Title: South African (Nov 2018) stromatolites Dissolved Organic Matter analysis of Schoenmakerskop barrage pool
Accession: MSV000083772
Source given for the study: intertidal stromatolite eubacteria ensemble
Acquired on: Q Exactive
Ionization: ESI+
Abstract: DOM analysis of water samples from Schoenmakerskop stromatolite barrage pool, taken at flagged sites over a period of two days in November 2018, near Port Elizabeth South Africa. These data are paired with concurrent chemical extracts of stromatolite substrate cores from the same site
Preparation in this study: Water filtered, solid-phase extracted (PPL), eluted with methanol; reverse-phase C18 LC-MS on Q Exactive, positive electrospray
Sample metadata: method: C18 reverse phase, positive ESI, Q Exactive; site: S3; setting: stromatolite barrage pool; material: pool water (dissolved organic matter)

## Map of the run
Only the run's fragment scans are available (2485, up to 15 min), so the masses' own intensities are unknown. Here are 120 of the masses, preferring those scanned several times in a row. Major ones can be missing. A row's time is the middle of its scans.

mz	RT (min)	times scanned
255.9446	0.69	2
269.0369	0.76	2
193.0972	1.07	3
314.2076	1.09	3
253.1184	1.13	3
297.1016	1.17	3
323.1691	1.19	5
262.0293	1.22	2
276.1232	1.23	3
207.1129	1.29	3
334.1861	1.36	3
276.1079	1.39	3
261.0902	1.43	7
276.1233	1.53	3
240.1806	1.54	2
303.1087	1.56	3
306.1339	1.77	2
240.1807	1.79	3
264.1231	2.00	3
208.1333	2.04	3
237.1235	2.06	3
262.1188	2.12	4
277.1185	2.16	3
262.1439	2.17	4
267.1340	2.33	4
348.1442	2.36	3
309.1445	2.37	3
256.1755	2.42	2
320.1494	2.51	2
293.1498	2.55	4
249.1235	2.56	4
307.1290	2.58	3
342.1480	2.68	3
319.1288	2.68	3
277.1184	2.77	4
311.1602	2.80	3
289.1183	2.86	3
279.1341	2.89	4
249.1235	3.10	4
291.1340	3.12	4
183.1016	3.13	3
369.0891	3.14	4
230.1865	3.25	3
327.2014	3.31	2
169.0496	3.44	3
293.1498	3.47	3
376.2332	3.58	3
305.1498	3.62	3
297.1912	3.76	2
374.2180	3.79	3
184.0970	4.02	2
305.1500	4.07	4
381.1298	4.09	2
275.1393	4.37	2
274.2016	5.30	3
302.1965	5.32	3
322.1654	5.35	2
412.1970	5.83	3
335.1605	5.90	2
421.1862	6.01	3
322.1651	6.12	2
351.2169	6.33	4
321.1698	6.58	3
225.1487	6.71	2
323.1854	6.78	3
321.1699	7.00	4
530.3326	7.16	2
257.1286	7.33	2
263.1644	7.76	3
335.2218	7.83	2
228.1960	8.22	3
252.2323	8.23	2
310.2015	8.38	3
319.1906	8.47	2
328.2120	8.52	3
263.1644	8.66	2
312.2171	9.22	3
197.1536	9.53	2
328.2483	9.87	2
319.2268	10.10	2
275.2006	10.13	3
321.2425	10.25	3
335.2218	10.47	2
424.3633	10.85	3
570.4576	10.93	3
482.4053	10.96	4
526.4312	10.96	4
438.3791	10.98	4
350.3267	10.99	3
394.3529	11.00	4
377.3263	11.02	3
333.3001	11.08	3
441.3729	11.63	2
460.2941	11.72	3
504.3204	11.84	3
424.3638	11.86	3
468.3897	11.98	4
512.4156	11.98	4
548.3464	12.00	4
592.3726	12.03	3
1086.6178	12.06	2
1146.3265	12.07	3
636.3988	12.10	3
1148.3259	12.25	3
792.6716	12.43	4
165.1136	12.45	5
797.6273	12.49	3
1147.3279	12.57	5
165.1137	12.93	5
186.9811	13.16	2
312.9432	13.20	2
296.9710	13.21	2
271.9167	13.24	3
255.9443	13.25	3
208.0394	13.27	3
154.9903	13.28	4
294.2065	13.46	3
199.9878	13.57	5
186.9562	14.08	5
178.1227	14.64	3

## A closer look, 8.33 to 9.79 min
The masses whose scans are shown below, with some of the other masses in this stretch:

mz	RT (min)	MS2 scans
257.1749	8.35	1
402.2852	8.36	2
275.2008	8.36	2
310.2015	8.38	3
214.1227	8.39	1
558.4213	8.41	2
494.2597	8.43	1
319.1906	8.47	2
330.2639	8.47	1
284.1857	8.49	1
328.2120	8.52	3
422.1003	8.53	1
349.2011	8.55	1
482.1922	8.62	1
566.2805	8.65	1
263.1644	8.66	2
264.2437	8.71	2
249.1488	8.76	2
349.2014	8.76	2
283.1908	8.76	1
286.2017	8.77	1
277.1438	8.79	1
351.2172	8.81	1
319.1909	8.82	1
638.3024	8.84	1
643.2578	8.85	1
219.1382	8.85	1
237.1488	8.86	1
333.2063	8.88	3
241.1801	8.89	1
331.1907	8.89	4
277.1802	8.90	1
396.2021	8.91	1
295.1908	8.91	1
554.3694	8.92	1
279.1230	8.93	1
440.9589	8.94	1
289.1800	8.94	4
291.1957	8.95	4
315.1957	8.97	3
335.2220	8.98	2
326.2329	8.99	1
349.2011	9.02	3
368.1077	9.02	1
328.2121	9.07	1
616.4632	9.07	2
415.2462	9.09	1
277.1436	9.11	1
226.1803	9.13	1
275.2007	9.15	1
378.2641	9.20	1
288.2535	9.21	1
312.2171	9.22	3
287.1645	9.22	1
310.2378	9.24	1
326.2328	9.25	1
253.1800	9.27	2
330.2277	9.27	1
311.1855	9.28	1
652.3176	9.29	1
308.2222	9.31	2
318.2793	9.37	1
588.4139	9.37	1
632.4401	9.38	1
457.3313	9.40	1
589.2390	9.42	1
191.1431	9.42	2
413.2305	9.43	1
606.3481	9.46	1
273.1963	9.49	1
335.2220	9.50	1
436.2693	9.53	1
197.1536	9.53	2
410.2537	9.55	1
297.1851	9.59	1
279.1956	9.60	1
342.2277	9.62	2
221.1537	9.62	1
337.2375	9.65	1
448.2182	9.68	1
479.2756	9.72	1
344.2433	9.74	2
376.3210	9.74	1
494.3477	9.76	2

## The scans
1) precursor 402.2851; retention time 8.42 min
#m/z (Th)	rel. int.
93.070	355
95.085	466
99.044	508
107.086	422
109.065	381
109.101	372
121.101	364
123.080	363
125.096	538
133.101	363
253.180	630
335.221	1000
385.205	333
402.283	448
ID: Composition C21H40NO6+; not identified further.
Peak formulas, by exact mass:
  93.070 C7H9+
  95.085 C7H11+
  99.044 C5H7O2+
  107.086 C8H11+
  109.065 C7H9O+
  109.101 C8H13+
  125.096 C8H13O+
  253.180 C15H25O3+ (loss of C6H15NO3)
  335.221 C20H31O4+
  402.283 precursor

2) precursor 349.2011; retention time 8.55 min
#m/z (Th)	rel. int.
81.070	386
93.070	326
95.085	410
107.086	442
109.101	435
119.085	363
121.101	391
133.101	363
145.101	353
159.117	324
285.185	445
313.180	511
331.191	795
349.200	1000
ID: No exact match. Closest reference: 3,8,12,16-tetramethyl-7,18-dioxatricyclo[13.3.0.06,8]octadeca-2,11,15-trien-17-one, CC1=CCCC2(C)OC2CCC(C)=CC2OC(=O)C(C)=C2CC1 ([M+H]+ 317.2111), shifted by +31.9898 (+O2). Ion C20H29O5+, neutral C20H28O5. The scaffold is a hypothesis.
Peak formulas, by exact mass:
  81.070 C6H9+
  93.070 C7H9+
  95.085 C7H11+
  107.086 C8H11+
  109.101 C8H13+
  119.085 C9H11+
  145.101 C11H13+
  159.117 C12H15+ (loss of C8H14O5)
  285.185 C19H25O2+ (loss of CH2O2 + H2O)
  313.180 C20H25O3+ (loss of 2 H2O)
  331.191 C20H27O4+ (loss of H2O)
  349.200 precursor

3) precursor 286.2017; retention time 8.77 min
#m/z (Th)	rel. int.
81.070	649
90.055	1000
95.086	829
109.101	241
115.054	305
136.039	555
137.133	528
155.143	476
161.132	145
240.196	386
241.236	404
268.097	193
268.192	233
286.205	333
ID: Composition C15H28NO4+; not identified further. Likely class: Carboxylic acids and derivatives.
Peak formulas, by exact mass:
  81.070 C6H9+
  90.055 C3H8NO2+ (loss of C12H20O2)
  95.086 C7H11+ (loss of C8H17NO4)
  109.101 C8H13+ (loss of C7H15NO4)
  115.054 C9H7+
  136.039 C7H6NO2+
  137.133 C10H17+ (loss of C5H11NO4)
  155.143 C10H19O+ (loss of C5H9NO3)
  161.132 C12H17+
  240.196 C14H26NO2+ (loss of CH2O2)
  268.192 C15H26NO3+ (loss of H2O)

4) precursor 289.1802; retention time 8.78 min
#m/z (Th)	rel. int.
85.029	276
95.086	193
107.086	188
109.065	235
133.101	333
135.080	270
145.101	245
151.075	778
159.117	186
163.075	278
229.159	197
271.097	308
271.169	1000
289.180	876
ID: Composition C18H25O3+; not identified further.
Peak formulas, by exact mass:
  85.029 C4H5O2+
  95.086 C7H11+ (loss of C11H14O3)
  107.086 C8H11+ (loss of C10H14O3)
  109.065 C7H9O+ (loss of C11H16O2)
  135.080 C9H11O+ (loss of C9H14O2)
  145.101 C11H13+ (loss of C7H12O3)
  151.075 C9H11O2+ (loss of C9H14O)
  159.117 C12H15+ (loss of C6H10O3)
  163.075 C10H11O2+ (loss of C8H14O)
  229.159 C16H21O+ (loss of C2H4O2)
  271.169 C18H23O2+ (loss of H2O)
  289.180 precursor

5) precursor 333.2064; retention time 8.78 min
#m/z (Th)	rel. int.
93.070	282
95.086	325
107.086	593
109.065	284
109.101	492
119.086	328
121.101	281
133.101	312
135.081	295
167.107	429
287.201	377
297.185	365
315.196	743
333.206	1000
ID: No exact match. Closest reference: 12,15-dihydroxy-7-methyl-8-oxabicyclo[11.3.0]hexadeca-2,10-dien-9-one, CC1CCCC=CC2CC(O)CC2C(O)C=CC(=O)O1 ([M+H-H2O]+ 263.1642), shifted by +70.0419 (+C4H6O). Ion formula C20H29O4+. The formula is firmer than the structure.
Peak formulas, by exact mass:
  93.070 C7H9+
  95.086 C7H11+
  107.086 C8H11+
  109.101 C8H13+
  119.086 C9H11+
  135.081 C9H11O+ (loss of C11H18O3)
  287.201 C19H27O2+ (loss of CH2O2)
  297.185 C20H25O2+ (loss of 2 H2O)
  315.196 C20H27O3+ (loss of H2O)
  333.206 precursor

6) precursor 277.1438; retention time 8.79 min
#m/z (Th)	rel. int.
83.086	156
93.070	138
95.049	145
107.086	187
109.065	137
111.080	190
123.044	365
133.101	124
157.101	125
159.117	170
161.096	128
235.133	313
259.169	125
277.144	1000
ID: Composition C16H21O4+; not identified further.
Peak formulas, by exact mass:
  83.086 C6H11+ (loss of C10H10O4)
  93.070 C7H9+ (loss of C9H12O4)
  95.049 C6H7O+ (loss of C10H14O3)
  107.086 C8H11+ (loss of C8H10O4)
  109.065 C7H9O+ (loss of C9H12O3)
  111.080 C7H11O+ (loss of C9H10O3)
  123.044 C7H7O2+ (loss of C9H14O2)
  157.101 C12H13+ (loss of C4H8O4)
  159.117 C12H15+ (loss of C4H6O4)
  161.096 C11H13O+ (loss of C5H8O3)
  235.133 C14H19O3+ (loss of C2H2O)
  277.144 precursor

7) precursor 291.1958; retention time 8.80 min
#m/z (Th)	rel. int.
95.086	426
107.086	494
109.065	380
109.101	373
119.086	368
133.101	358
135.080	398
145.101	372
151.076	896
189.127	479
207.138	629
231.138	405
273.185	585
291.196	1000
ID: Composition C18H27O3+; not identified further.
Peak formulas, by exact mass:
  95.086 C7H11+ (loss of C11H16O3)
  107.086 C8H11+ (loss of C10H16O3)
  109.065 C7H9O+ (loss of C11H18O2)
  109.101 C8H13+ (loss of C10H14O3)
  119.086 C9H11+ (loss of C9H16O3)
  135.080 C9H11O+ (loss of C9H16O2)
  145.101 C11H13+ (loss of C7H14O3)
  151.076 C9H11O2+ (loss of C9H16O)
  189.127 C13H17O+ (loss of C5H10O2)
  207.138 C13H19O2+ (loss of C5H8O)
  231.138 C15H19O2+ (loss of C3H8O)
  273.185 C18H25O2+ (loss of H2O)
  291.196 precursor

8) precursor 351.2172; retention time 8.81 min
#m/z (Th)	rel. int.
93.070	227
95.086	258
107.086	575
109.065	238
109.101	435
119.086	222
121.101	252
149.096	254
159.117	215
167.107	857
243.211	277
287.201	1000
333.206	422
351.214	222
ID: Composition C20H31O5+; not identified further.
Peak formulas, by exact mass:
  93.070 C7H9+
  95.086 C7H11+
  107.086 C8H11+
  109.065 C7H9O+
  109.101 C8H13+
  119.086 C9H11+
  149.096 C10H13O+
  159.117 C12H15+ (loss of C8H16O5)
  167.107 C10H15O2+ (loss of C10H16O3)
  243.211 C18H27+ (loss of C2H4O5)
  287.201 C19H27O2+ (loss of CH2O2 + H2O)
  333.206 C20H29O4+ (loss of H2O)
  351.214 precursor

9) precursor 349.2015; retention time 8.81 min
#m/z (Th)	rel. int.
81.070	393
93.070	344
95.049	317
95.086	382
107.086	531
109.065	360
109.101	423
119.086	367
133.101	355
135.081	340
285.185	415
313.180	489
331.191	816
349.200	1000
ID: C20H29O5+; most likely C20H28O5 as [M+H]+. No structure assigned.
Peak formulas, by exact mass:
  81.070 C6H9+
  93.070 C7H9+
  95.049 C6H7O+
  95.086 C7H11+
  107.086 C8H11+
  109.065 C7H9O+
  109.101 C8H13+
  119.086 C9H11+
  135.081 C9H11O+
  285.185 C19H25O2+ (loss of CH2O2 + H2O)
  313.180 C20H25O3+ (loss of 2 H2O)
  331.191 C20H27O4+ (loss of H2O)
  349.200 precursor

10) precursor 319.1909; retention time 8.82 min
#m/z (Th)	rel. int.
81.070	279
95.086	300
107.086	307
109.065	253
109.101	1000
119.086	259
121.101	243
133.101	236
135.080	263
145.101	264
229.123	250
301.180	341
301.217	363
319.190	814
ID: Composition C19H27O4+; not identified further.
Peak formulas, by exact mass:
  81.070 C6H9+
  95.086 C7H11+
  107.086 C8H11+
  109.065 C7H9O+
  109.101 C8H13+
  119.086 C9H11+
  135.080 C9H11O+ (loss of C10H16O3)
  145.101 C11H13+ (loss of C8H14O4)
  229.123 C15H17O2+ (loss of C4H10O2)
  301.180 C19H25O3+ (loss of H2O)
  319.190 precursor

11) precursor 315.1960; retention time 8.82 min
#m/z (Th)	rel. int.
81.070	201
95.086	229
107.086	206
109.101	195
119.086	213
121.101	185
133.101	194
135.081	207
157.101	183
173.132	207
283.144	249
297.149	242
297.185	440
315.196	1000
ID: Composition C20H27O3+; not identified further.
Peak formulas, by exact mass:
  81.070 C6H9+
  95.086 C7H11+
  107.086 C8H11+
  109.101 C8H13+
  119.086 C9H11+ (loss of C11H16O3)
  135.081 C9H11O+ (loss of C11H16O2)
  157.101 C12H13+ (loss of C8H14O3)
  173.132 C13H17+ (loss of C7H10O3)
  297.185 C20H25O2+ (loss of H2O)
  315.196 precursor

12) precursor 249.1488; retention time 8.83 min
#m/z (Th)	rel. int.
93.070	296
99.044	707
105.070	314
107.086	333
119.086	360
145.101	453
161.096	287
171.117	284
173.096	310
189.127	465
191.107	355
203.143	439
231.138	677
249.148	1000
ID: Composition C15H21O3+; not identified further. Likely class: Prenol lipids.
Peak formulas, by exact mass:
  93.070 C7H9+ (loss of C8H12O3)
  99.044 C5H7O2+ (loss of C10H14O)
  105.070 C8H9+ (loss of C7H12O3)
  107.086 C8H11+ (loss of C7H10O3)
  119.086 C9H11+ (loss of C6H10O3)
  145.101 C11H13+ (loss of C4H8O3)
  161.096 C11H13O+ (loss of C4H8O2)
  171.117 C13H15+ (loss of C2H6O3)
  173.096 C12H13O+ (loss of C3H8O2)
  189.127 C13H17O+ (loss of C2H4O2)
  191.107 C12H15O2+ (loss of C3H6O)
  203.143 C14H19O+ (loss of CH2O2)
  231.138 C15H19O2+ (loss of H2O)
  249.148 precursor

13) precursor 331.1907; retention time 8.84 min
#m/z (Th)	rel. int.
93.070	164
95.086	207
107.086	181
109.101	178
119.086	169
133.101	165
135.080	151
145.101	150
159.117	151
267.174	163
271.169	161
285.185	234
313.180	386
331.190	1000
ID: Composition C20H27O4+; not identified further.
Peak formulas, by exact mass:
  93.070 C7H9+
  95.086 C7H11+
  107.086 C8H11+
  109.101 C8H13+
  119.086 C9H11+
  135.080 C9H11O+ (loss of C11H16O3)
  145.101 C11H13+ (loss of C9H14O4)
  159.117 C12H15+ (loss of C8H12O4)
  267.174 C19H23O+ (loss of CH2O2 + H2O)
  271.169 C18H23O2+ (loss of C2H4O2)
  285.185 C19H25O2+ (loss of CH2O2)
  313.180 C20H25O3+ (loss of H2O)
  331.190 precursor

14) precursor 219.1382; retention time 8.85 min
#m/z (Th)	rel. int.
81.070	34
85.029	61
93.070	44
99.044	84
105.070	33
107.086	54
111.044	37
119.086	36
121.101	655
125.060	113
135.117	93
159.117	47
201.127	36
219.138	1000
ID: Composition C14H19O2+; not identified further.
Peak formulas, by exact mass:
  81.070 C6H9+ (loss of C8H10O2)
  85.029 C4H5O2+ (loss of C10H14)
  93.070 C7H9+ (loss of C7H10O2)
  99.044 C5H7O2+ (loss of C9H12)
  105.070 C8H9+ (loss of C6H10O2)
  107.086 C8H11+ (loss of C6H8O2)
  111.044 C6H7O2+ (loss of C8H12)
  119.086 C9H11+ (loss of C5H8O2)
  125.060 C7H9O2+ (loss of C7H10)
  135.117 C10H15+ (loss of C4H4O2)
  159.117 C12H15+ (loss of C2H4O2)
  201.127 C14H17O+ (loss of H2O)
  219.138 precursor

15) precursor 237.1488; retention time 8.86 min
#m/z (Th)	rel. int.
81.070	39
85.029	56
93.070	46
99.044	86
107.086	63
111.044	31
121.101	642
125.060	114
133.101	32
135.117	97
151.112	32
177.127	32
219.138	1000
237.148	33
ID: C14H21O3+; most likely C14H20O3 as [M+H]+. No structure assigned.
Peak formulas, by exact mass:
  85.029 C4H5O2+ (loss of C10H16O)
  93.070 C7H9+ (loss of C7H12O3)
  99.044 C5H7O2+ (loss of C9H14O)
  107.086 C8H11+ (loss of C6H10O3)
  125.060 C7H9O2+ (loss of C7H12O)
  135.117 C10H15+ (loss of C4H6O3)
  219.138 C14H19O2+ (loss of H2O)
  237.148 precursor

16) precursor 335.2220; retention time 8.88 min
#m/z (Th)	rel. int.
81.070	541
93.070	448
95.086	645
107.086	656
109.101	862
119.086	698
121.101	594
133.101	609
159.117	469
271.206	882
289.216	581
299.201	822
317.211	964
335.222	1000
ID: C20H31O4+; most likely C20H30O4 as [M+H]+. No structure assigned.
Peak formulas, by exact mass:
  81.070 C6H9+
  93.070 C7H9+
  95.086 C7H11+
  107.086 C8H11+
  109.101 C8H13+
  119.086 C9H11+
  159.117 C12H15+ (loss of C8H16O4)
  271.206 C19H27O+ (loss of CH2O2 + H2O)
  289.216 C19H29O2+ (loss of CH2O2)
  299.201 C20H27O2+ (loss of 2 H2O)
  317.211 C20H29O3+ (loss of H2O)
  335.222 precursor

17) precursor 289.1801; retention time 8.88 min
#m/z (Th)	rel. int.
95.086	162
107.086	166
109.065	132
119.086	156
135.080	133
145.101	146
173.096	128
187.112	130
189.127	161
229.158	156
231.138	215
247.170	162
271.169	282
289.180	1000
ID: Composition C18H25O3+; not identified further.
Peak formulas, by exact mass:
  95.086 C7H11+ (loss of C11H14O3)
  107.086 C8H11+ (loss of C10H14O3)
  109.065 C7H9O+ (loss of C11H16O2)
  119.086 C9H11+ (loss of C9H14O3)
  135.080 C9H11O+ (loss of C9H14O2)
  145.101 C11H13+ (loss of C7H12O3)
  173.096 C12H13O+ (loss of C6H12O2)
  187.112 C13H15O+ (loss of C5H10O2)
  189.127 C13H17O+ (loss of C5H8O2)
  229.158 C16H21O+ (loss of C2H4O2)
  231.138 C15H19O2+ (loss of C3H6O)
  247.170 C16H23O2+ (loss of C2H2O)
  271.169 C18H23O2+ (loss of H2O)
  289.180 precursor

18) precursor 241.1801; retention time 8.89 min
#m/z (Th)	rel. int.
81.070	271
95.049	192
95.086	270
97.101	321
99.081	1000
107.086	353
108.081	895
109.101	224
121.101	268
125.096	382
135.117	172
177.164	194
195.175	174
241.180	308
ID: Composition C14H25O3+; not identified further.
Peak formulas, by exact mass:
  81.070 C6H9+ (loss of C8H16O3)
  95.049 C6H7O+ (loss of C8H18O2)
  95.086 C7H11+ (loss of C7H14O3)
  97.101 C7H13+ (loss of C7H12O3)
  99.081 C6H11O+ (loss of C8H14O2)
  107.086 C8H11+ (loss of C6H14O3)
  109.101 C8H13+ (loss of C6H12O3)
  125.096 C8H13O+ (loss of C6H12O2)
  135.117 C10H15+ (loss of C4H10O3)
  177.164 C13H21+ (loss of CH2O2 + H2O)
  195.175 C13H23O+ (loss of CH2O2)
  241.180 precursor

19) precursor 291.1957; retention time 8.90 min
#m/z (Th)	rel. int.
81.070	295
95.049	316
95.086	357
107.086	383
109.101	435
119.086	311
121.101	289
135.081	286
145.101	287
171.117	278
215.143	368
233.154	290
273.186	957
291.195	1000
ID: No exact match. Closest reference: androstanedione, CC12CCC3C(CCC4CC(=O)CCC43C)C1CCC2=O ([M+H]+ 289.2162), shifted by +1.9793 (+O -CH2). Formula C18H26O3, [M+H]+. The formula is firmer than the structure.
Peak formulas, by exact mass:
  81.070 C6H9+
  95.049 C6H7O+ (loss of C12H20O2)
  95.086 C7H11+ (loss of C11H16O3)
  107.086 C8H11+ (loss of C10H16O3)
  109.101 C8H13+ (loss of C10H14O3)
  119.086 C9H11+ (loss of C9H16O3)
  135.081 C9H11O+ (loss of C9H16O2)
  145.101 C11H13+ (loss of C7H14O3)
  171.117 C13H15+ (loss of C5H12O3)
  215.143 C15H19O+ (loss of C3H8O2)
  233.154 C15H21O2+ (loss of C3H6O)
  273.186 C18H25O2+ (loss of H2O)
  291.195 precursor

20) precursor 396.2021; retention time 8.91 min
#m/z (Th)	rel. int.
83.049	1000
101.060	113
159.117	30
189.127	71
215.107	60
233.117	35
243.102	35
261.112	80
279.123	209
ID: Composition C20H30NO7+; not identified further.
Peak formulas, by exact mass:
  83.049 C5H7O+
  101.060 C5H9O2+
  189.127 C13H17O+
  215.107 C14H15O2+ (loss of C6H15NO5)
  261.112 C15H17O4+ (loss of C5H13NO3)
  279.123 C15H19O5+ (loss of C5H11NO2)

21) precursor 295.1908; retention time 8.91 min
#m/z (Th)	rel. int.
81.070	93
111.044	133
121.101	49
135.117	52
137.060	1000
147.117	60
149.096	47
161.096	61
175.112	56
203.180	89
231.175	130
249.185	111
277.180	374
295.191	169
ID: Composition C17H27O4+; not identified further.
Peak formulas, by exact mass:
  81.070 C6H9+
  111.044 C6H7O2+ (loss of C11H20O2)
  135.117 C10H15+ (loss of C7H12O4)
  137.060 C8H9O2+ (loss of C9H18O2)
  147.117 C11H15+ (loss of C6H12O4)
  149.096 C10H13O+ (loss of C7H14O3)
  161.096 C11H13O+ (loss of C6H14O3)
  175.112 C12H15O+ (loss of C5H12O3)
  203.180 C15H23+ (loss of C2H4O4)
  231.175 C16H23O+ (loss of CH2O2 + H2O)
  249.185 C16H25O2+ (loss of CH2O2)
  277.180 C17H25O3+ (loss of H2O)
  295.191 precursor

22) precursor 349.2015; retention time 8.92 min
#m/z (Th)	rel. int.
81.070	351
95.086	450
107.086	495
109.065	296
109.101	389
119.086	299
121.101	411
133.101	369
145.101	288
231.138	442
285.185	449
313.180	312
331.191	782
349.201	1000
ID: C20H29O5+; most likely C20H28O5 as [M+H]+. No structure assigned.
Peak formulas, by exact mass:
  81.070 C6H9+
  95.086 C7H11+
  107.086 C8H11+
  109.065 C7H9O+
  109.101 C8H13+
  119.086 C9H11+
  145.101 C11H13+
  231.138 C15H19O2+ (loss of C5H10O3)
  285.185 C19H25O2+ (loss of CH2O2 + H2O)
  313.180 C20H25O3+ (loss of 2 H2O)
  331.191 C20H27O4+ (loss of H2O)
  349.201 precursor

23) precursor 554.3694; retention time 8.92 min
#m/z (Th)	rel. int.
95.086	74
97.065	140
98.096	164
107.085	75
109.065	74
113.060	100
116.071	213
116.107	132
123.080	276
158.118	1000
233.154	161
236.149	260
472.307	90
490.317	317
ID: C30H52NO8+; most likely C30H51NO8 as [M+H]+. No structure assigned.
Peak formulas, by exact mass:
  95.086 C7H11+
  97.065 C6H9O+
  98.096 C6H12N+
  107.085 C8H11+
  109.065 C7H9O+
  113.060 C6H9O2+
  116.071 C5H10NO2+
  116.107 C6H14NO+
  158.118 C8H16NO2+
  233.154 C15H21O2+
  236.149 C10H22NO5+
  472.307 C28H42NO5+
  490.317 C28H44NO6+
Possible structures (probability):
  CCC1OC(=O)C(C)=CC(C)C(OC2OC(C)CC(N(C)C)C2O)C(C)(OC)CC(C)C(=O)C(C)=CC1(C)O as [M+H]+ (25%)
  CCC1OC(=O)C(C)C(O)C(C)C(OC2OC(C)CC(N(C)C)C2O)C(C)(OC)CC(C)C(=O)C(C)=CC1(C)O as [M+H-H2O]+ (6%)
  CCC1OC(=O)C(C)C(O)C(C)C(OC2OC(C)CC(N(C)C)C2O)C(C)(OC)CC(C)=C2OC1(C)C=C2C as [M+H]+ (6%)
  CCC1OC(=O)C(C)C(=O)C(C)C(OC2OC(C)CC(N(C)C)C2O)C(C)(OC)CC(C)C(=O)C(C)=CC1C as [M+H]+ (in silico) (3%)
  other (60%)

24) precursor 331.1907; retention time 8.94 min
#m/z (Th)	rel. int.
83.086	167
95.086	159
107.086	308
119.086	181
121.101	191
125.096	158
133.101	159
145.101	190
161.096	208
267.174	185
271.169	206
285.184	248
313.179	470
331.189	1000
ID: Composition C20H27O4+; not identified further.
Peak formulas, by exact mass:
  83.086 C6H11+
  95.086 C7H11+
  107.086 C8H11+
  119.086 C9H11+
  125.096 C8H13O+
  145.101 C11H13+ (loss of C9H14O4)
  161.096 C11H13O+ (loss of C9H14O3)
  267.174 C19H23O+ (loss of CH2O2 + H2O)
  271.169 C18H23O2+ (loss of C2H4O2)
  285.184 C19H25O2+ (loss of CH2O2)
  313.179 C20H25O3+ (loss of H2O)
  331.189 precursor

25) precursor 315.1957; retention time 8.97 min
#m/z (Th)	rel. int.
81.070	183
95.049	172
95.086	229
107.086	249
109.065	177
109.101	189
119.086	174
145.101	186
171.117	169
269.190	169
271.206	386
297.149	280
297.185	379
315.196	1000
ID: Composition C20H27O3+; not identified further.
Peak formulas, by exact mass:
  81.070 C6H9+
  95.049 C6H7O+
  95.086 C7H11+
  107.086 C8H11+
  109.065 C7H9O+
  109.101 C8H13+
  119.086 C9H11+ (loss of C11H16O3)
  145.101 C11H13+ (loss of C9H14O3)
  171.117 C13H15+ (loss of C7H12O3)
  269.190 C19H25O+ (loss of CH2O2)
  271.206 C19H27O+ (loss of CO2)
  297.185 C20H25O2+ (loss of H2O)
  315.196 precursor
Possible structures (probability):
  4-Oxoretinoic acid, CC(C=CC1=C(C)C(=O)CCC1(C)C)=CC=CC(C)=CC(=O)O as [M+H]+ (13%)
  CC1=CCCC2(C)OC2CC(O)C(C)=CC2OC(=O)C(C)=C2CC1 as [M+H-H2O]+ (5%)
  other (82%)

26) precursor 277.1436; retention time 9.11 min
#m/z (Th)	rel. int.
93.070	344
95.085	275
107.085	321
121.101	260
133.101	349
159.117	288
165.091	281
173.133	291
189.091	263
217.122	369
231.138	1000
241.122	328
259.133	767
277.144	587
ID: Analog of 7alpha-Hydroxydehydrocostus lactone (C=C1CCC2(O)C(=C)C(=O)OC2C2C(=C)CCC12); mass difference +30.0106, +CH2O. That gives C16H20O4 ([M+H]+). The scaffold is a hypothesis.
Peak formulas, by exact mass:
  93.070 C7H9+ (loss of C9H12O4)
  95.085 C7H11+ (loss of C9H10O4)
  107.085 C8H11+ (loss of C8H10O4)
  159.117 C12H15+ (loss of C4H6O4)
  165.091 C10H13O2+ (loss of C6H8O2)
  173.133 C13H17+ (loss of C3H4O4)
  189.091 C12H13O2+ (loss of C4H8O2)
  217.122 C14H17O2+ (loss of C2H4O2)
  231.138 C15H19O2+ (loss of CH2O2)
  241.122 C16H17O2+ (loss of 2 H2O)
  259.133 C16H19O3+ (loss of H2O)
  277.144 precursor

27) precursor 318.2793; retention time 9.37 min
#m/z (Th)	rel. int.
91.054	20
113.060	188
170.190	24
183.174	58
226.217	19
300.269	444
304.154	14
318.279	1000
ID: Composition C21H36NO+; not identified further.
Peak formulas, by exact mass:
  91.054 C7H7+
  170.190 C11H24N+ (loss of C10H12O)
  183.174 C12H23O+ (loss of C9H13N)
  226.217 C14H28NO+ (loss of C7H8)
  300.269 C21H34N+ (loss of H2O)
  318.279 precursor

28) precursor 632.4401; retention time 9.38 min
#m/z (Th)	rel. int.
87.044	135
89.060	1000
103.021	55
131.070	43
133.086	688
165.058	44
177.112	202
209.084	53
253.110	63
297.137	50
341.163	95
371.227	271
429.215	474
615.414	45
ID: By mass alone: 89.060 C4H9O2+, 87.044 C4H7O2+.

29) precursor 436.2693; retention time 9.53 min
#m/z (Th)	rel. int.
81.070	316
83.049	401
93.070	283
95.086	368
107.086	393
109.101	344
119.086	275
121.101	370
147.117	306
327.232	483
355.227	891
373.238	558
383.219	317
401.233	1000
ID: C24H38NO6+; most likely C24H34O6 as [M+NH4]+. No structure assigned.
Peak formulas, by exact mass:
  81.070 C6H9+
  83.049 C5H7O+
  93.070 C7H9+
  95.086 C7H11+
  107.086 C8H11+
  109.101 C8H13+
  119.086 C9H11+
  147.117 C11H15+
  327.232 C22H31O2+ (loss of C2H7NO4)
  355.227 C23H31O3+
  373.238 C23H33O4+ (loss of CH5NO2)
  401.233 C24H33O5+ (loss of H2O + NH3)
Possible structures for C24H34O6 [M+NH4]+ (probability):
  CC(C)C1=CC23CCC4C(C)(C(=O)O)CCCC4(C)C2CC1C(C(=O)O)C3C(=O)O (16%)
  CC(C)C1=CC23CCC4C(C)(C(=O)O)CCCC4(C)C2CC1C(OC=O)C3C(=O)O (4%)
  other (80%)

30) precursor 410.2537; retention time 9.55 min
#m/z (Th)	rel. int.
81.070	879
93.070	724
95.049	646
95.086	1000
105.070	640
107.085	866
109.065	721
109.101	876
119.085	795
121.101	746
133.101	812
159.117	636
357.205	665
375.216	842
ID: C22H36NO6+; most likely C22H32O6 as [M+NH4]+. No structure assigned.
Peak formulas, by exact mass:
  81.070 C6H9+
  93.070 C7H9+
  95.049 C6H7O+
  95.086 C7H11+
  105.070 C8H9+
  107.085 C8H11+
  109.065 C7H9O+
  109.101 C8H13+
  119.085 C9H11+
  159.117 C12H15+
  357.205 C22H29O4+ (loss of 2 H2O + NH3)
  375.216 C22H31O5+ (loss of H2O + NH3)
Possible structures for C22H32O6 [M+NH4]+ (probability):
  Akaeolide, CCCC1C(=O)C2CCC3(C)CC(C)C(O3)C(O)C=C(C)C(=O)CC1OC2=O (14%)
  other (86%)

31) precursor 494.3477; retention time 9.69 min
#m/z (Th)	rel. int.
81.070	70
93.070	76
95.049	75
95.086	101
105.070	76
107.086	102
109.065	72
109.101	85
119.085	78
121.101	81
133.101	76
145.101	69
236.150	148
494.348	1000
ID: Level 3: LDGTS 18:4 | C28H47NO6 | [M+H]+. The chain is known only by its carbons and double bonds.
Peak formulas, by exact mass:
  81.070 C6H9+
  93.070 C7H9+
  95.049 C6H7O+
  95.086 C7H11+
  105.070 C8H9+
  107.086 C8H11+
  109.065 C7H9O+
  109.101 C8H13+
  119.085 C9H11+
  145.101 C11H13+
  236.150 C10H22NO5+
  494.348 precursor

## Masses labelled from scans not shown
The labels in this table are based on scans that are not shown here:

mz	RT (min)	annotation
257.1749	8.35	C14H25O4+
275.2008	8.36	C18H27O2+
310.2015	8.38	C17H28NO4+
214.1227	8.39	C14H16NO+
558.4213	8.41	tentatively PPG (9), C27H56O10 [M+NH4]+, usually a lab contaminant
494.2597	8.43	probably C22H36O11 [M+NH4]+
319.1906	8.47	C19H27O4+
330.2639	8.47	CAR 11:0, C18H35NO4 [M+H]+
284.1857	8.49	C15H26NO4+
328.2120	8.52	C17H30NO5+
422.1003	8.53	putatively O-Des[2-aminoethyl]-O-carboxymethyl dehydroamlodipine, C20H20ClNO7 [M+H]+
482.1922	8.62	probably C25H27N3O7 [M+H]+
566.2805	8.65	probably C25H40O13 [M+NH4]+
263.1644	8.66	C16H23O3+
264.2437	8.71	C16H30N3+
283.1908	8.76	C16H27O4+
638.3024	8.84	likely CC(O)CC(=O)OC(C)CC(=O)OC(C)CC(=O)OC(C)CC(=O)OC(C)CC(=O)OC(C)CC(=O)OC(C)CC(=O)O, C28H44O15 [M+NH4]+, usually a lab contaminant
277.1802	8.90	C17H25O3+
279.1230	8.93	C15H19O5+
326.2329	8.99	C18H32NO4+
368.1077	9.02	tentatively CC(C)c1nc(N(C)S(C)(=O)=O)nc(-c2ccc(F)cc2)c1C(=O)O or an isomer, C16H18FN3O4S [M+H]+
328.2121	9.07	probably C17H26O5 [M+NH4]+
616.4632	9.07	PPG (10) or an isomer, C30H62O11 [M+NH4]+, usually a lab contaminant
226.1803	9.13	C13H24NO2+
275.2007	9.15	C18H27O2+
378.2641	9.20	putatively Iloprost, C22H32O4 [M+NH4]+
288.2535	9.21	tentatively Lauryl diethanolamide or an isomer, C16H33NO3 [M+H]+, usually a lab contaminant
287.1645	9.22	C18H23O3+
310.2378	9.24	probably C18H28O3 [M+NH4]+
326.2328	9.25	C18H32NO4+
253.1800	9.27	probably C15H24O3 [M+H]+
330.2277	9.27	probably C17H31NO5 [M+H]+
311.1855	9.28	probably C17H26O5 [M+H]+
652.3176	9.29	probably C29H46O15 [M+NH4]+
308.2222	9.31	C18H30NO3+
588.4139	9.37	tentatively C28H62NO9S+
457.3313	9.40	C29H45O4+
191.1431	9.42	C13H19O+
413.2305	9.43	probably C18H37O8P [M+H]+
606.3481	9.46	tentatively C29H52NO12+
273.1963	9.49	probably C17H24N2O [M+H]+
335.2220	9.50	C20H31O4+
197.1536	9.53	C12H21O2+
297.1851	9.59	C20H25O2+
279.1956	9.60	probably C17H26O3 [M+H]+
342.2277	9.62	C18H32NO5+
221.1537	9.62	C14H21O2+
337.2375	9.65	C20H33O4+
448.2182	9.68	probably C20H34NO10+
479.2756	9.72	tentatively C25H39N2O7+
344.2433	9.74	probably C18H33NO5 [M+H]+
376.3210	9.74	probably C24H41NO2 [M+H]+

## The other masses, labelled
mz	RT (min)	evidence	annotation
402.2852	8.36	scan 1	C21H40NO6+
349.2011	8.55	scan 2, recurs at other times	probably C20H28O5 [M+H]+ (perhaps background, or a peak's tail)
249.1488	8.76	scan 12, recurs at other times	C15H21O3+ (perhaps background, or a peak's tail)
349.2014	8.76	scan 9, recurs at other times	probably C20H28O5 [M+H]+ (perhaps background, or a peak's tail)
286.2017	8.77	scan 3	C15H28NO4+
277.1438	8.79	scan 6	C16H21O4+
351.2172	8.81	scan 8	C20H31O5+
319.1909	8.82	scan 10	C19H27O4+
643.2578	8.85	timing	probably [M+Na]+ of the molecule that gives 638.3024 (C28H44O15), usually a lab contaminant
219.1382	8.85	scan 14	C14H19O2+
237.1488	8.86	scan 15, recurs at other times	probably C14H20O3 [M+H]+ (perhaps background, or a peak's tail)
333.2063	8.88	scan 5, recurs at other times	C20H29O4+ (perhaps background, or a peak's tail)
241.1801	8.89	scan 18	C14H25O3+
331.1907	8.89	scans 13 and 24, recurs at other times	C20H27O4+ (perhaps background, or a peak's tail)
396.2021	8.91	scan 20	C20H30NO7+
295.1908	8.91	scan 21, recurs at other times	C17H27O4+ (perhaps background, or a peak's tail)
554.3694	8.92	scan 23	probably C30H51NO8 [M+H]+
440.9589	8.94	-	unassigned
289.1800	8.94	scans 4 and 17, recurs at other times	C18H25O3+ (perhaps background, or a peak's tail)
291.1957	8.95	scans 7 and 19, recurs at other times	probably C18H26O3 [M+H]+ (perhaps background, or a peak's tail)
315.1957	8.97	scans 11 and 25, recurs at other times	C20H27O3+ (perhaps background, or a peak's tail)
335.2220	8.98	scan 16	probably C20H30O4 [M+H]+
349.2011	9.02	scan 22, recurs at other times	probably C20H28O5 [M+H]+ (perhaps background, or a peak's tail)
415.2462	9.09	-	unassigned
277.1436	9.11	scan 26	probably C16H20O4 [M+H]+
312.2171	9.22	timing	probably [M+H-H2O]+ of the molecule that gives 330.2277 (C17H31NO5)
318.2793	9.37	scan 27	C21H36NO+
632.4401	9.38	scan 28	unassigned
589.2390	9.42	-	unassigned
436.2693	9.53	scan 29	probably C24H34O6 [M+NH4]+
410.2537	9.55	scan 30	probably C22H32O6 [M+NH4]+
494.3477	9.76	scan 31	LDGTS 18:4, C28H47NO6 [M+H]+

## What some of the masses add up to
- At 8.84 min, 2 masses probably come from one molecule, likely CC(O)CC(=O)OC(C)CC(=O)OC(C)CC(=O)OC(C)CC(=O)OC(C)CC(=O)OC(C)CC(=O)OC(C)CC(=O)O (C28H44O15), usually a lab contaminant: 638.3024 [M+NH4]+ and 643.2578 [M+Na]+.
- At 9.27 min, 2 masses probably come from one molecule, C17H31NO5: 330.2277 [M+H]+ and 312.2171 [M+H-H2O]+.